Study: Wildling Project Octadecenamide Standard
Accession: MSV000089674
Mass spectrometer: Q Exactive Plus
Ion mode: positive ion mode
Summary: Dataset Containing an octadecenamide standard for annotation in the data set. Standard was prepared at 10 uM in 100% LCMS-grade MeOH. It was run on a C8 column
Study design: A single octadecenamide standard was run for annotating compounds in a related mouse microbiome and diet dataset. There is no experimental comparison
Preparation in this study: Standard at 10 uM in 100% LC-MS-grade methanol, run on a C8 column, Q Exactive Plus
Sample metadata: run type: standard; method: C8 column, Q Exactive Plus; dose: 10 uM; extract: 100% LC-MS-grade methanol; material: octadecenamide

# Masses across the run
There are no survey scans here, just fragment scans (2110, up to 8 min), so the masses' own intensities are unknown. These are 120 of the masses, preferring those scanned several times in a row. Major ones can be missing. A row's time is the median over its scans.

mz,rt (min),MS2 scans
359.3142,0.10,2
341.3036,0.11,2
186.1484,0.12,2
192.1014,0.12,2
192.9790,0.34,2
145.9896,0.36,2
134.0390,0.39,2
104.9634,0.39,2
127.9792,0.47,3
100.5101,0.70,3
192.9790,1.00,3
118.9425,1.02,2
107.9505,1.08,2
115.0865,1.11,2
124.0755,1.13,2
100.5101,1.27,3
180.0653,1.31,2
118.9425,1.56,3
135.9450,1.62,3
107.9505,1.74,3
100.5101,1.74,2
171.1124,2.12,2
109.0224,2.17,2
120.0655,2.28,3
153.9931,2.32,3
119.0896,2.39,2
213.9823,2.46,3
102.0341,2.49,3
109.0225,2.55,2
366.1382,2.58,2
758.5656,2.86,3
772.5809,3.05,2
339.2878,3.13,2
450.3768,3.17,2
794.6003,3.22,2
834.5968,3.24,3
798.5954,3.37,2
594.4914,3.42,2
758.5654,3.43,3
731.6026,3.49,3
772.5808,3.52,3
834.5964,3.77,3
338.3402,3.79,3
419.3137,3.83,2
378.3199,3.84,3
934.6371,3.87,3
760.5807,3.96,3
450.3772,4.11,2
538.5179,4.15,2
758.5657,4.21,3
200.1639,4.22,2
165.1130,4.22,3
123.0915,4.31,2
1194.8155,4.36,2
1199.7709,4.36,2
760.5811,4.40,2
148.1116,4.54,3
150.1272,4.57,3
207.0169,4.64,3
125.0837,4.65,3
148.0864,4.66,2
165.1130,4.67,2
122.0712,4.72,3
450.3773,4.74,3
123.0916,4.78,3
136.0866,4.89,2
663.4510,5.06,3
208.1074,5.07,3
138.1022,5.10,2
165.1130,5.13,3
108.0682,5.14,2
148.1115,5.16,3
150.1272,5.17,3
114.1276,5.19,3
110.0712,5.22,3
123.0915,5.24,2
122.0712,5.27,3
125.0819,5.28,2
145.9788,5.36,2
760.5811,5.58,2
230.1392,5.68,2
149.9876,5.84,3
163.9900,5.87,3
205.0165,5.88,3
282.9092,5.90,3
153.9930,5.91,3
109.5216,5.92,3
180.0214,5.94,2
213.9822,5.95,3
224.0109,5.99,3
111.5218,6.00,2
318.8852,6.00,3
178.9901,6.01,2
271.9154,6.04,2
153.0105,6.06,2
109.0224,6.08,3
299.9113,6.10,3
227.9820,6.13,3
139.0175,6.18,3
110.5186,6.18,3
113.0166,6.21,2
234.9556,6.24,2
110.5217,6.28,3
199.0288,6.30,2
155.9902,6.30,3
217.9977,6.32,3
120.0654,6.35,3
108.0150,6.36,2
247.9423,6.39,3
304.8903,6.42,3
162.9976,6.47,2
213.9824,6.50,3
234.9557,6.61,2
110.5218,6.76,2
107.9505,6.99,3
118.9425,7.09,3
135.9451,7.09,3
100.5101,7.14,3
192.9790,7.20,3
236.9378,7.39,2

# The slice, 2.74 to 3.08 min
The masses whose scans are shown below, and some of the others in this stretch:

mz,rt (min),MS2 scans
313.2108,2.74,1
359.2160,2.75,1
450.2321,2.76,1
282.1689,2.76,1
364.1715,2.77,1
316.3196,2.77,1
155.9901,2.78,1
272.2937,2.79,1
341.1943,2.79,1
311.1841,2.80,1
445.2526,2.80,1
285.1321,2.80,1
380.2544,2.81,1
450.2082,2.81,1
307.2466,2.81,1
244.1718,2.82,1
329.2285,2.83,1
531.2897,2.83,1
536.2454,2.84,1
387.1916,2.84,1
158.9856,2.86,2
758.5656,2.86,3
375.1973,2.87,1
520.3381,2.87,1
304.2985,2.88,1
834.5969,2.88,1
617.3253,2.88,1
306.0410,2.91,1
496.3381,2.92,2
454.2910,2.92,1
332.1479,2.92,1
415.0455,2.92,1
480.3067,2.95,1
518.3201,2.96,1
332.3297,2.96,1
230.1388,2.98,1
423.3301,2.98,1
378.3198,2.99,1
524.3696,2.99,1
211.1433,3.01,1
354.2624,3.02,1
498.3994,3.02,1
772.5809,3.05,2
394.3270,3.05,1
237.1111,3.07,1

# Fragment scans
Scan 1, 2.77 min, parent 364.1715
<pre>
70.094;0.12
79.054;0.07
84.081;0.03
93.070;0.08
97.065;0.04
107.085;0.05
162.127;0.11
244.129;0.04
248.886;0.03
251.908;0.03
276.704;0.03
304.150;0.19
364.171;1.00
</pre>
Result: Tentative composition C17H27NNaO6+. This ion alone may not settle the call.
Peaks: 79.054: C6H7+ | 84.081: C5H10N+ | 93.070: C7H9+ | 97.065: C6H9O+ | 107.085: C8H11+ | 162.127: C11H16N+ | 244.129: C13H19NNaO2+ | 364.171: precursor

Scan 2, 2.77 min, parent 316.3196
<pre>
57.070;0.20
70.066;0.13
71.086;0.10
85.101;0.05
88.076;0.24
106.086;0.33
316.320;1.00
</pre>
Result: The ion is C19H42NO2+.
Peaks: 57.070: C4H9+ | 71.086: C5H11+ | 85.101: C6H13+ | 316.320: precursor

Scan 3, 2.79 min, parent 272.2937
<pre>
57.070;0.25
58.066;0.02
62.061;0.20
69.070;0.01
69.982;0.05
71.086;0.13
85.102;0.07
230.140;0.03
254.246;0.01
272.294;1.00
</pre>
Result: The ion is C17H38NO+.
Peaks: 57.070: C4H9+ | 58.066: C3H8N+ | 62.061: C2H8NO+ | 69.070: C5H9+ | 71.086: C5H11+ | 85.102: C6H13+ | 272.294: precursor

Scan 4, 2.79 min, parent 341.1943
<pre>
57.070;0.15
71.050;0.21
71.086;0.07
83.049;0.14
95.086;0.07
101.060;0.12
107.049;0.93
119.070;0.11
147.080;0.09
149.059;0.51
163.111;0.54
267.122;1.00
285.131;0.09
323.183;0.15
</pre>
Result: The ion is C18H29O6+. Likely class: Benzene and substituted derivatives.
Peaks: 57.070: C4H9+ | 71.050: C4H7O+ | 71.086: C5H11+ | 83.049: C5H7O+ | 95.086: C7H11+ | 101.060: C5H9O2+ | 107.049: C7H7O+ | 119.070: C5H11O3+ | 147.080: C10H11O+ | 149.059: C9H9O2+ | 163.111: C11H15O+ | 267.122: C14H19O5+ (C4H10O lost)

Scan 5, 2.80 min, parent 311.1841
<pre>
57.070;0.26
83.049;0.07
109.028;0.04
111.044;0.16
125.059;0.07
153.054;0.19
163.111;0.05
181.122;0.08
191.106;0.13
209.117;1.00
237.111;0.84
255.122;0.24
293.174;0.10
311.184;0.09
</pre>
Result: The ion is C17H27O5+.
Peaks: 57.070: C4H9+ | 83.049: C5H7O+ | 109.028: C6H5O2+ | 111.044: C6H7O2+ | 125.059: C7H9O2+ | 153.054: C8H9O3+ | 163.111: C11H15O+ | 181.122: C11H17O2+ | 191.106: C12H15O2+ | 209.117: C12H17O3+ | 237.111: C13H17O4+ (C4H10O lost) | 255.122: C13H19O5+ (C4H8 lost) | 293.174: C17H25O4+ (H2O lost) | 311.184: precursor

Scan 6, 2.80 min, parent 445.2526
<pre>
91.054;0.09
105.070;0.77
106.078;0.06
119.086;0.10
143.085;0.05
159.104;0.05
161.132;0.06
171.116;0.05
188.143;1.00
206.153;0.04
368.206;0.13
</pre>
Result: Low-mass fragments fit 161.132 C12H17+, 143.085 C11H11+, 119.086 C9H11+, 105.070 C8H9+, 91.054 C7H7+. Formula candidates: C21H37N2O8+ 0.41. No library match.

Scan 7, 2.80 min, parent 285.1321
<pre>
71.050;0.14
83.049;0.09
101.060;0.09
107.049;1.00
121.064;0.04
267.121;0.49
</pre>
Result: C14H21O6+; most likely C14H20O6 as [M+H]+. No structure assigned. Likely class: Fatty Acyls.
Possible structures for C14H20O6 [M+H]+ (probability): O=C(CCc1ccc(O)cc1)OCC(CO)(CO)CO (in silico): 18% | other: 82%
Peaks: 71.050: C4H7O+ | 83.049: C5H7O+ | 101.060: C5H9O2+ | 107.049: C7H7O+ | 121.064: C8H9O+ | 267.121: C14H19O5+ (H2O lost)

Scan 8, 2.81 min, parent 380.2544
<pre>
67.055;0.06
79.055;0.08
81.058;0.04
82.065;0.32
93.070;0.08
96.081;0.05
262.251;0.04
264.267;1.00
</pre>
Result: Lipid SPBP 18:1;O2 (C18H38NO5P, [M+H]+), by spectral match. Only the carbons, unsaturation and extra oxygens of the chain are known. Class: sphingoid base phosphate.
Peaks: 67.055: C5H7+ | 79.055: C6H7+ | 82.065: C5H8N+ | 93.070: C7H9+ | 96.081: C6H10N+

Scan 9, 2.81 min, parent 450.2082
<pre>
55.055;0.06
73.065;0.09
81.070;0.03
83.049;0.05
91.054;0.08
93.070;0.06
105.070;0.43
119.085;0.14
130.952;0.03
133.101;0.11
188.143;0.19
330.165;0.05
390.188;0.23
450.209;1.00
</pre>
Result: Mass differences fit C2H4O2 to 390.188. Low-mass fragments fit 133.101 C10H13+, 119.085 C9H11+, 105.070 C8H9+, 93.070 C7H9+, 91.054 C7H7+, 83.049 C5H7O+, 81.070 C6H9+, 73.065 C4H9O+, 55.055 C4H7+. Possible markers: 91.054 (benzyl or tropylium). Formula candidates: C21H33NNaO8+ 0.26. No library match.

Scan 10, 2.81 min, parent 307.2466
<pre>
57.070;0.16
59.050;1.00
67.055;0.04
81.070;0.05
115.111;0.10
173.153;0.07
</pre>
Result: C16H35O5+; most likely C16H34O5 as [M+H]+. No structure assigned. Likely class: Organooxygen compounds.
Peaks: 57.070: C4H9+ | 59.050: C3H7O+ | 67.055: C5H7+ | 81.070: C6H9+ | 115.111: C7H15O+ | 173.153: C10H21O2+

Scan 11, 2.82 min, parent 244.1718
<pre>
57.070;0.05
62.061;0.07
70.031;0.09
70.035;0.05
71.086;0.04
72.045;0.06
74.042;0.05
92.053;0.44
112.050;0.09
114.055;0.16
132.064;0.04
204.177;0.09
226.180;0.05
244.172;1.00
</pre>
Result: Low-mass fragments fit 72.045 C3H6NO+, 71.086 C5H11+, 62.061 C2H8NO+, 57.070 C4H9+. Formula: undetermined. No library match.

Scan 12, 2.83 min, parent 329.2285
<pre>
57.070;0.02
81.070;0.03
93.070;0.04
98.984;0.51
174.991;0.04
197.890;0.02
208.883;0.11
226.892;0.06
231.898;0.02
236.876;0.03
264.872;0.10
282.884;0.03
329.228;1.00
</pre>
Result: Appears at about the same time as scan 10, and together they fit one molecule, C16H34O5, as [M+H]+ there and [M+Na]+ here. That would make the ion C16H34NaO5+.

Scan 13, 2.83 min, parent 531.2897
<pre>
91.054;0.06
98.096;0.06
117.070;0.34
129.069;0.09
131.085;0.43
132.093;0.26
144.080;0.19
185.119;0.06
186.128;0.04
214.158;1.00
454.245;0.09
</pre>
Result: Low-mass fragments fit 144.080 C10H10N+, 131.085 C10H11+, 129.069 C10H9+, 117.070 C9H9+, 98.096 C6H12N+, 91.054 C7H7+. Formula candidates: C25H43N2O10+ 0.41. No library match.

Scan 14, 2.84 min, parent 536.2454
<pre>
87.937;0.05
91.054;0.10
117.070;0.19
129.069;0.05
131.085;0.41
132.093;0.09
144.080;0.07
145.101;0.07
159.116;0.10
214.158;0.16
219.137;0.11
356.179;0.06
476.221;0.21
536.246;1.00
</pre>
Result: Low-mass fragments fit 159.116 C12H15+, 145.101 C11H13+, 144.080 C10H10N+, 131.085 C10H11+, 129.069 C10H9+, 117.070 C9H9+, 91.054 C7H7+. Possible markers: 91.054 (benzyl or tropylium). Formula: undetermined. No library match.

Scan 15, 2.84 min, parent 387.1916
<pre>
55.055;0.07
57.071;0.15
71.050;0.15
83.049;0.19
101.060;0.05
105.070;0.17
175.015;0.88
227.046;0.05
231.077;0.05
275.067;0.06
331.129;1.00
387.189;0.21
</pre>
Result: Tentative composition C21H27N2O5+.
Peaks: 55.055: C4H7+ | 57.071: C4H9+ | 71.050: C4H7O+ | 83.049: C5H7O+ | 101.060: C5H9O2+ | 105.070: C8H9+ | 227.046: C12H7N2O3+ | 231.077: C12H11N2O3+ | 275.067: C13H11N2O5+ | 331.129: C17H19N2O5+ (C4H8 lost) | 387.189: precursor

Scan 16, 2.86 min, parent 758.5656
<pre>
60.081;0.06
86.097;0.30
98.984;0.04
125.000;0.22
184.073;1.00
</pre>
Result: Fragments are those of a phosphatidylcholine. Mass fits PC 34:2, C42H80NO8P, as [M+H]+. Only the total of carbons and double bonds is known.
Peaks: 60.081: C3H10N+ | 86.097: C5H12N+ | 98.984: H4O4P+ | 125.000: C2H6O4P+ | 184.073: C5H15NO4P+

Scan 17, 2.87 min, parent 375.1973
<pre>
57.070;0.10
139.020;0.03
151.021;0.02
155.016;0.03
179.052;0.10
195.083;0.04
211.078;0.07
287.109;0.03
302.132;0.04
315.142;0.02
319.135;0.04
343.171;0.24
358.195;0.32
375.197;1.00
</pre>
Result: Likely iron adduct ion: FeC18H38NOCl+.

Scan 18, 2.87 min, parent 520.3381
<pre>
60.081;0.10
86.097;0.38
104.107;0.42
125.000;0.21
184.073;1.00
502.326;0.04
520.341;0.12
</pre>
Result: Fragments are those of a lysophosphatidylcholine. Mass fits LPC 18:2, C26H50NO7P, as [M+H]+.
Peaks: 60.081: C3H10N+ | 86.097: C5H12N+ | 104.107: C5H14NO+ | 125.000: C2H6O4P+ | 184.073: C5H15NO4P+ | 520.341: precursor

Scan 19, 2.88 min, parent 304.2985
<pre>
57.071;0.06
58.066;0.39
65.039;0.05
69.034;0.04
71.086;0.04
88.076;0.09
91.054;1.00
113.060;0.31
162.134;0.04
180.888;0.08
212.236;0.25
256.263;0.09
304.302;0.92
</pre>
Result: Low-mass fragments fit 91.054 C7H7+, 88.076 C4H10NO+, 58.066 C3H8N+, 57.071 C4H9+. Possible markers: 91.054 (benzyl or tropylium). Formula: undetermined. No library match.

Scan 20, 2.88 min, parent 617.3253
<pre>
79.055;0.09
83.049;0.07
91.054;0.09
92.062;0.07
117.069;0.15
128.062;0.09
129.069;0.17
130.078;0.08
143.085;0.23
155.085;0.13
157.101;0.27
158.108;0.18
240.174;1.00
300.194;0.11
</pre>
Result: Low-mass fragments fit 157.101 C12H13+, 155.085 C12H11+, 143.085 C11H11+, 129.069 C10H9+, 117.069 C9H9+, 91.054 C7H7+, 83.049 C5H7O+, 79.055 C6H7+. Formula candidates: C29H49N2O12+ 0.21. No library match.

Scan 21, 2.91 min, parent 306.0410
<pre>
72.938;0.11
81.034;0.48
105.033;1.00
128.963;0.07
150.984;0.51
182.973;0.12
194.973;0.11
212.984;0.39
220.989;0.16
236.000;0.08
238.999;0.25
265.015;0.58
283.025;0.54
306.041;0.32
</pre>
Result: Likely iron adduct ion: FeC13H16NO4+.

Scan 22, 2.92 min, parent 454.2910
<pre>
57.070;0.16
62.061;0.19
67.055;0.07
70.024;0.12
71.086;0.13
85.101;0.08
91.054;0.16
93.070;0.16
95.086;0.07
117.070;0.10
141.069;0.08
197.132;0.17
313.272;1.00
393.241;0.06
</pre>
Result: [M+H]+ of LPE 16:0, C21H44NO7P (rule-based lipid annotation). The spectrum gives chain length, not branching or attachment site.
Peaks: 57.070: C4H9+ | 62.061: C2H8NO+ | 67.055: C5H7+ | 71.086: C5H11+ | 85.101: C6H13+ | 91.054: C7H7+ | 93.070: C7H9+ | 95.086: C7H11+ | 117.070: C9H9+ | 141.069: C11H9+ | 197.132: C15H17+ | 313.272: C19H37O3+ | 393.241: C19H38O6P+ (C2H7NO lost)

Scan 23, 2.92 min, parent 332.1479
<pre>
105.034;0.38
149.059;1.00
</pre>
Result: Likely Diethylene glycol dibenzoate, O=C(OCCOCCOC(=O)c1ccccc1)c1ccccc1 (C18H18O5, [M+NH4]+). Likely class: Benzene and substituted derivatives.
Possible structures for C18H18O5 [M+NH4]+ (probability): Diethylene glycol dibenzoate, O=C(OCCOCCOC(=O)c1ccccc1)c1ccccc1: 81% | 1-(1-benzoyloxyethoxy)ethyl benzoate, CC(OC(=O)c1ccccc1)OC(C)OC(=O)c1ccccc1: 4% | other: 15%
Peaks: 105.034: C7H5O+ benzoyl | 149.059: C9H9O2+ (piece *CCOC(=O)c1ccccc1)

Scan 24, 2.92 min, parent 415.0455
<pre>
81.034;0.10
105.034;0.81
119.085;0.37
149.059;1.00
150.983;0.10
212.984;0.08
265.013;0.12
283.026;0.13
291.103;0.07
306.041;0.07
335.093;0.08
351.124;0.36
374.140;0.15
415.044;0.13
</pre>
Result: Low-mass fragments fit 119.085 C9H11+, 81.034 C5H5O+. Formula: undetermined. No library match.

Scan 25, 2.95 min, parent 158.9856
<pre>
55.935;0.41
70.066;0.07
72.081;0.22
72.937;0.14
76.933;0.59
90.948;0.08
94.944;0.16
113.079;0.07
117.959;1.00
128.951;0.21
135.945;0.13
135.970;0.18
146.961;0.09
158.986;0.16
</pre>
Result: Reads as inorganic or metal-containing ion.

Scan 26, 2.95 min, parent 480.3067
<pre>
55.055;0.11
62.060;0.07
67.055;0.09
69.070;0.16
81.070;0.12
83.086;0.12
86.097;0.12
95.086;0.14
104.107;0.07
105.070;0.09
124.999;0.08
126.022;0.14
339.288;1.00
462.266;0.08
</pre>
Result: Fragments are those of a lysophosphatidylethanolamine. Mass fits LPE 18:1, C23H46NO7P, as [M+H]+.
Peaks: 55.055: C4H7+ | 62.060: C2H8NO+ | 67.055: C5H7+ | 69.070: C5H9+ | 81.070: C6H9+ | 83.086: C6H11+ | 95.086: C7H11+ | 105.070: C8H9+ | 339.288: C21H39O3+

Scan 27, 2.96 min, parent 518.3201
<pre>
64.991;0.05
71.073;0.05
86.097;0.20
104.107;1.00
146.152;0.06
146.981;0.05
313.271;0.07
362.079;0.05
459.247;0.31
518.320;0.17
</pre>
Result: Lipid LPC 16:0 (C24H50NO7P, [M+Na]+), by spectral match. Compound class: lysophosphatidylcholine.
Peaks: 86.097: C5H12N+ | 104.107: C5H14NO+ | 146.981: C2H5NaO4P+ | 459.247: C21H41NaO7P+ (C3H9N lost) | 518.320: precursor

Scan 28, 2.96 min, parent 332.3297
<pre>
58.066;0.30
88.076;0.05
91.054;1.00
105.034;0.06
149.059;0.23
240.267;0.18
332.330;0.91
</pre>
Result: [M]+ of C23H42N: Benzyl-dimethyl-tetradecylammonium, CCCCCCCCCCCCCC[N+](C)(C)Cc1ccccc1, or an isomer much like it. Likely class: Benzene and substituted derivatives.
Peaks: 58.066: C3H8N+ | 91.054: C7H7+ | 332.330: precursor

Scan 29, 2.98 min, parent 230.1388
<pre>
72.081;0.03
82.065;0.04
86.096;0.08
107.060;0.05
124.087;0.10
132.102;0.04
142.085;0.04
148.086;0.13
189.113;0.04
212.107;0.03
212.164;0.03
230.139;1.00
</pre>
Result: The ion is C12H16N5+. Likely class: Diazines.
Peaks: 72.081: C4H10N+ | 82.065: C5H8N+ | 86.096: C5H12N+ | 107.060: C6H7N2+ | 124.087: C6H10N3+ | 148.086: C8H10N3+ (C4H6N2 lost) | 189.113: C10H13N4+ (C2H3N lost) | 230.139: precursor

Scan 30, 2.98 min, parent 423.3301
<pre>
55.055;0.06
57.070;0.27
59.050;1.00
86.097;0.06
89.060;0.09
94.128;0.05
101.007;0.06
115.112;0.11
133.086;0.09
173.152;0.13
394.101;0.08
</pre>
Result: The ion is C22H47O7+. Likely class: Organooxygen compounds.
Possible structures for C22H46O7 [M+H]+ (probability): CCCCOCC(C)OCC(C)OCC(C)OCC(C)OCC(C)OCC(C)O: 23% | CCCCOC(C)COC(C)COC(C)COC(C)COC(C)COC(C)CO: 6% | CC(C)COC(C)COC(C)COC(C)COC(C)COC(C)COC(C)CO: 5% | other: 66%
Peaks: 55.055: C4H7+ | 57.070: C4H9+ | 59.050: C3H7O+ | 89.060: C4H9O2+ | 115.112: C7H15O+ | 133.086: C6H13O3+ | 173.152: C10H21O2+

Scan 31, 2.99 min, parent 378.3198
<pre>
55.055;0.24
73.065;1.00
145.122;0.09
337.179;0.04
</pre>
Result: The ion is C20H44NO5+.
Possible structures (probability): 1,6,11,16,21-pentaoxacyclopentacosane, C1CCOCCCCOCCCCOCCCCOCCCCOC1 as [M+NH4]+: 31% | 4-[4-[4-[4-(4-aminobutoxy)butoxy]butoxy]butoxy]butan-1-ol, NCCCCOCCCCOCCCCOCCCCOCCCCO as [M+H]+: 6% | other: 63%
Peaks: 55.055: C4H7+ | 73.065: C4H9O+ | 145.122: C8H17O2+

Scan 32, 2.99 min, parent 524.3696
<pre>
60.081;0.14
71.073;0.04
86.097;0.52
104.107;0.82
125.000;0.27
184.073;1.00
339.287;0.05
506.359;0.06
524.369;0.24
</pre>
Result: Fragments are those of a lysophosphatidylcholine. Mass fits LPC 18:0, C26H54NO7P, as [M+H]+.
Peaks: 60.081: C3H10N+ | 86.097: C5H12N+ | 104.107: C5H14NO+ | 125.000: C2H6O4P+ | 184.073: C5H15NO4P+ | 506.359: C26H53NO6P+ (H2O lost) | 524.369: precursor

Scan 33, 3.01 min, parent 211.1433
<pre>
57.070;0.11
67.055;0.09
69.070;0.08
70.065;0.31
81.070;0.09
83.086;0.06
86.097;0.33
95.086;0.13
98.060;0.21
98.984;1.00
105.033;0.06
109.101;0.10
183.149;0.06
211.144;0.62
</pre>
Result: The ion is C11H19N2O2+. Likely class: Carboxylic acids and derivatives.
Peaks: 57.070: C4H9+ | 67.055: C5H7+ | 69.070: C5H9+ | 70.065: C4H8N+ | 81.070: C6H9+ | 83.086: C6H11+ | 86.097: C5H12N+ | 95.086: C7H11+ | 98.060: C5H8NO+ | 105.033: C7H5O+ | 109.101: C8H13+ | 183.149: C10H19N2O+ (CO lost) | 211.144: precursor

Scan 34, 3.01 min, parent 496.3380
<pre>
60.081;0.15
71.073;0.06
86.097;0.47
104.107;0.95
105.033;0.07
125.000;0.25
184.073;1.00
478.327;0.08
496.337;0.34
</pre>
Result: Appears at about the same time as scan 27, and the two masses fit one molecule, C24H50NO7P, as [M+Na]+ there and [M+H]+ here. Fragments are those of a lysophosphatidylcholine. Mass fits LPC 16:0, C24H50NO7P, as [M+H]+.
Peaks: 60.081: C3H10N+ | 86.097: C5H12N+ | 104.107: C5H14NO+ | 105.033: C7H5O+ | 125.000: C2H6O4P+ | 184.073: C5H15NO4P+ | 478.327: C24H49NO6P+ (H2O lost) | 496.337: precursor

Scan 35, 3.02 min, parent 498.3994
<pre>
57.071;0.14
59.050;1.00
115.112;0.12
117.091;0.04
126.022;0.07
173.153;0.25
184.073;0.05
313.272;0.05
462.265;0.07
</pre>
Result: Low-mass fragments fit 115.112 C7H15O+, 59.050 C3H7O+, 57.071 C4H9+. Formula: undetermined. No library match.

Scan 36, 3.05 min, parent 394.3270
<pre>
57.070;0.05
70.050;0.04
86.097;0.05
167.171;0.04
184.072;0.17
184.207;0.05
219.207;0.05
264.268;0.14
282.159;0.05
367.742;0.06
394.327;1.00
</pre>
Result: Low-mass fragments fit 86.097 C5H12N+, 57.070 C4H9+. Formula: undetermined. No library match.

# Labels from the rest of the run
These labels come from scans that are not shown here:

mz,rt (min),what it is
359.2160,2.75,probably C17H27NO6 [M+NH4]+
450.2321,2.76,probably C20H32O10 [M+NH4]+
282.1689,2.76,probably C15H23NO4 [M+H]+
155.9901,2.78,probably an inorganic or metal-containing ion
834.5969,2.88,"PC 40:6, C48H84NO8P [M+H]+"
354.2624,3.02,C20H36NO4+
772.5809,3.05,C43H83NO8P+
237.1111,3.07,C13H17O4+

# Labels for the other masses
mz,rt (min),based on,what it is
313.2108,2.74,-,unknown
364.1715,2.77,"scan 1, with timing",probably [M+Na]+ of the molecule that gives 359.2160 (C17H27NO6)
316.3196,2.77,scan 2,C19H42NO2+
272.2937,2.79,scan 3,C17H38NO+
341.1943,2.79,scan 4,C18H29O6+
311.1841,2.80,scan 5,C17H27O5+
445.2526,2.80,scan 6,unknown
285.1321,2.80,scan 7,probably C14H20O6 [M+H]+
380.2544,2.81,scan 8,"putatively SPBP 18:1;O2, C18H38NO5P [M+H]+"
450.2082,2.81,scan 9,unknown
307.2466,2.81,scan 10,probably C16H34O5 [M+H]+
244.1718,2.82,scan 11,unknown
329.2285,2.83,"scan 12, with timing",probably [M+Na]+ of the molecule that gives 307.2466 (C16H34O5)
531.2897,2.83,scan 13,unknown
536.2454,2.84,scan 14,unknown
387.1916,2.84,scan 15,tentatively C21H27N2O5+
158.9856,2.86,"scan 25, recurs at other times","probably an inorganic or metal-containing ion (perhaps background, or a peak's tail)"
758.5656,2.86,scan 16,"PC 34:2, C42H80NO8P [M+H]+"
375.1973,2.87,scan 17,probably an iron adduct ion
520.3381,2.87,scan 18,"LPC 18:2, C26H50NO7P [M+H]+"
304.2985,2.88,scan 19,unknown
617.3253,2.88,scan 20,unknown
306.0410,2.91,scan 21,probably an iron adduct ion
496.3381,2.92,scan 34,"LPC 16:0, C24H50NO7P [M+H]+"
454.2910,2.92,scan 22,"LPE 16:0, C21H44NO7P [M+H]+"
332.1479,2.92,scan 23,"likely Diethylene glycol dibenzoate, C18H18O5 [M+NH4]+, usually a lab contaminant"
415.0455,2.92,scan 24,unknown
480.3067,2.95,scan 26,"LPE 18:1, C23H46NO7P [M+H]+"
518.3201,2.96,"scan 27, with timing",probably [M+Na]+ of the molecule that gives 496.3381 (LPC 16:0)
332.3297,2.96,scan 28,"Benzyl-dimethyl-tetradecylammonium or an isomer, C23H42N [M]+, usually a lab contaminant"
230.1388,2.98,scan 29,C12H16N5+
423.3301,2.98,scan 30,C22H47O7+
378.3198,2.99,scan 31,C20H44NO5+
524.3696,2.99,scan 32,"LPC 18:0, C26H54NO7P [M+H]+"
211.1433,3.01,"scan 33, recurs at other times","C11H19N2O2+ (perhaps background, or a peak's tail)"
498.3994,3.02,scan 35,unknown
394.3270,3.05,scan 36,unknown

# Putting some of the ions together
- At 2.75 min, 2 masses probably come from one molecule, C17H27NO6: 359.2160 [M+NH4]+ and 364.1715 [M+Na]+.
- At 2.81 min, 2 masses probably come from one molecule, C16H34O5: 307.2466 [M+H]+ and 329.2285 [M+Na]+.
- At 2.92 min, 2 masses probably come from one molecule, LPC 16:0 (C24H50NO7P): 496.3381 [M+H]+ and 518.3201 [M+Na]+.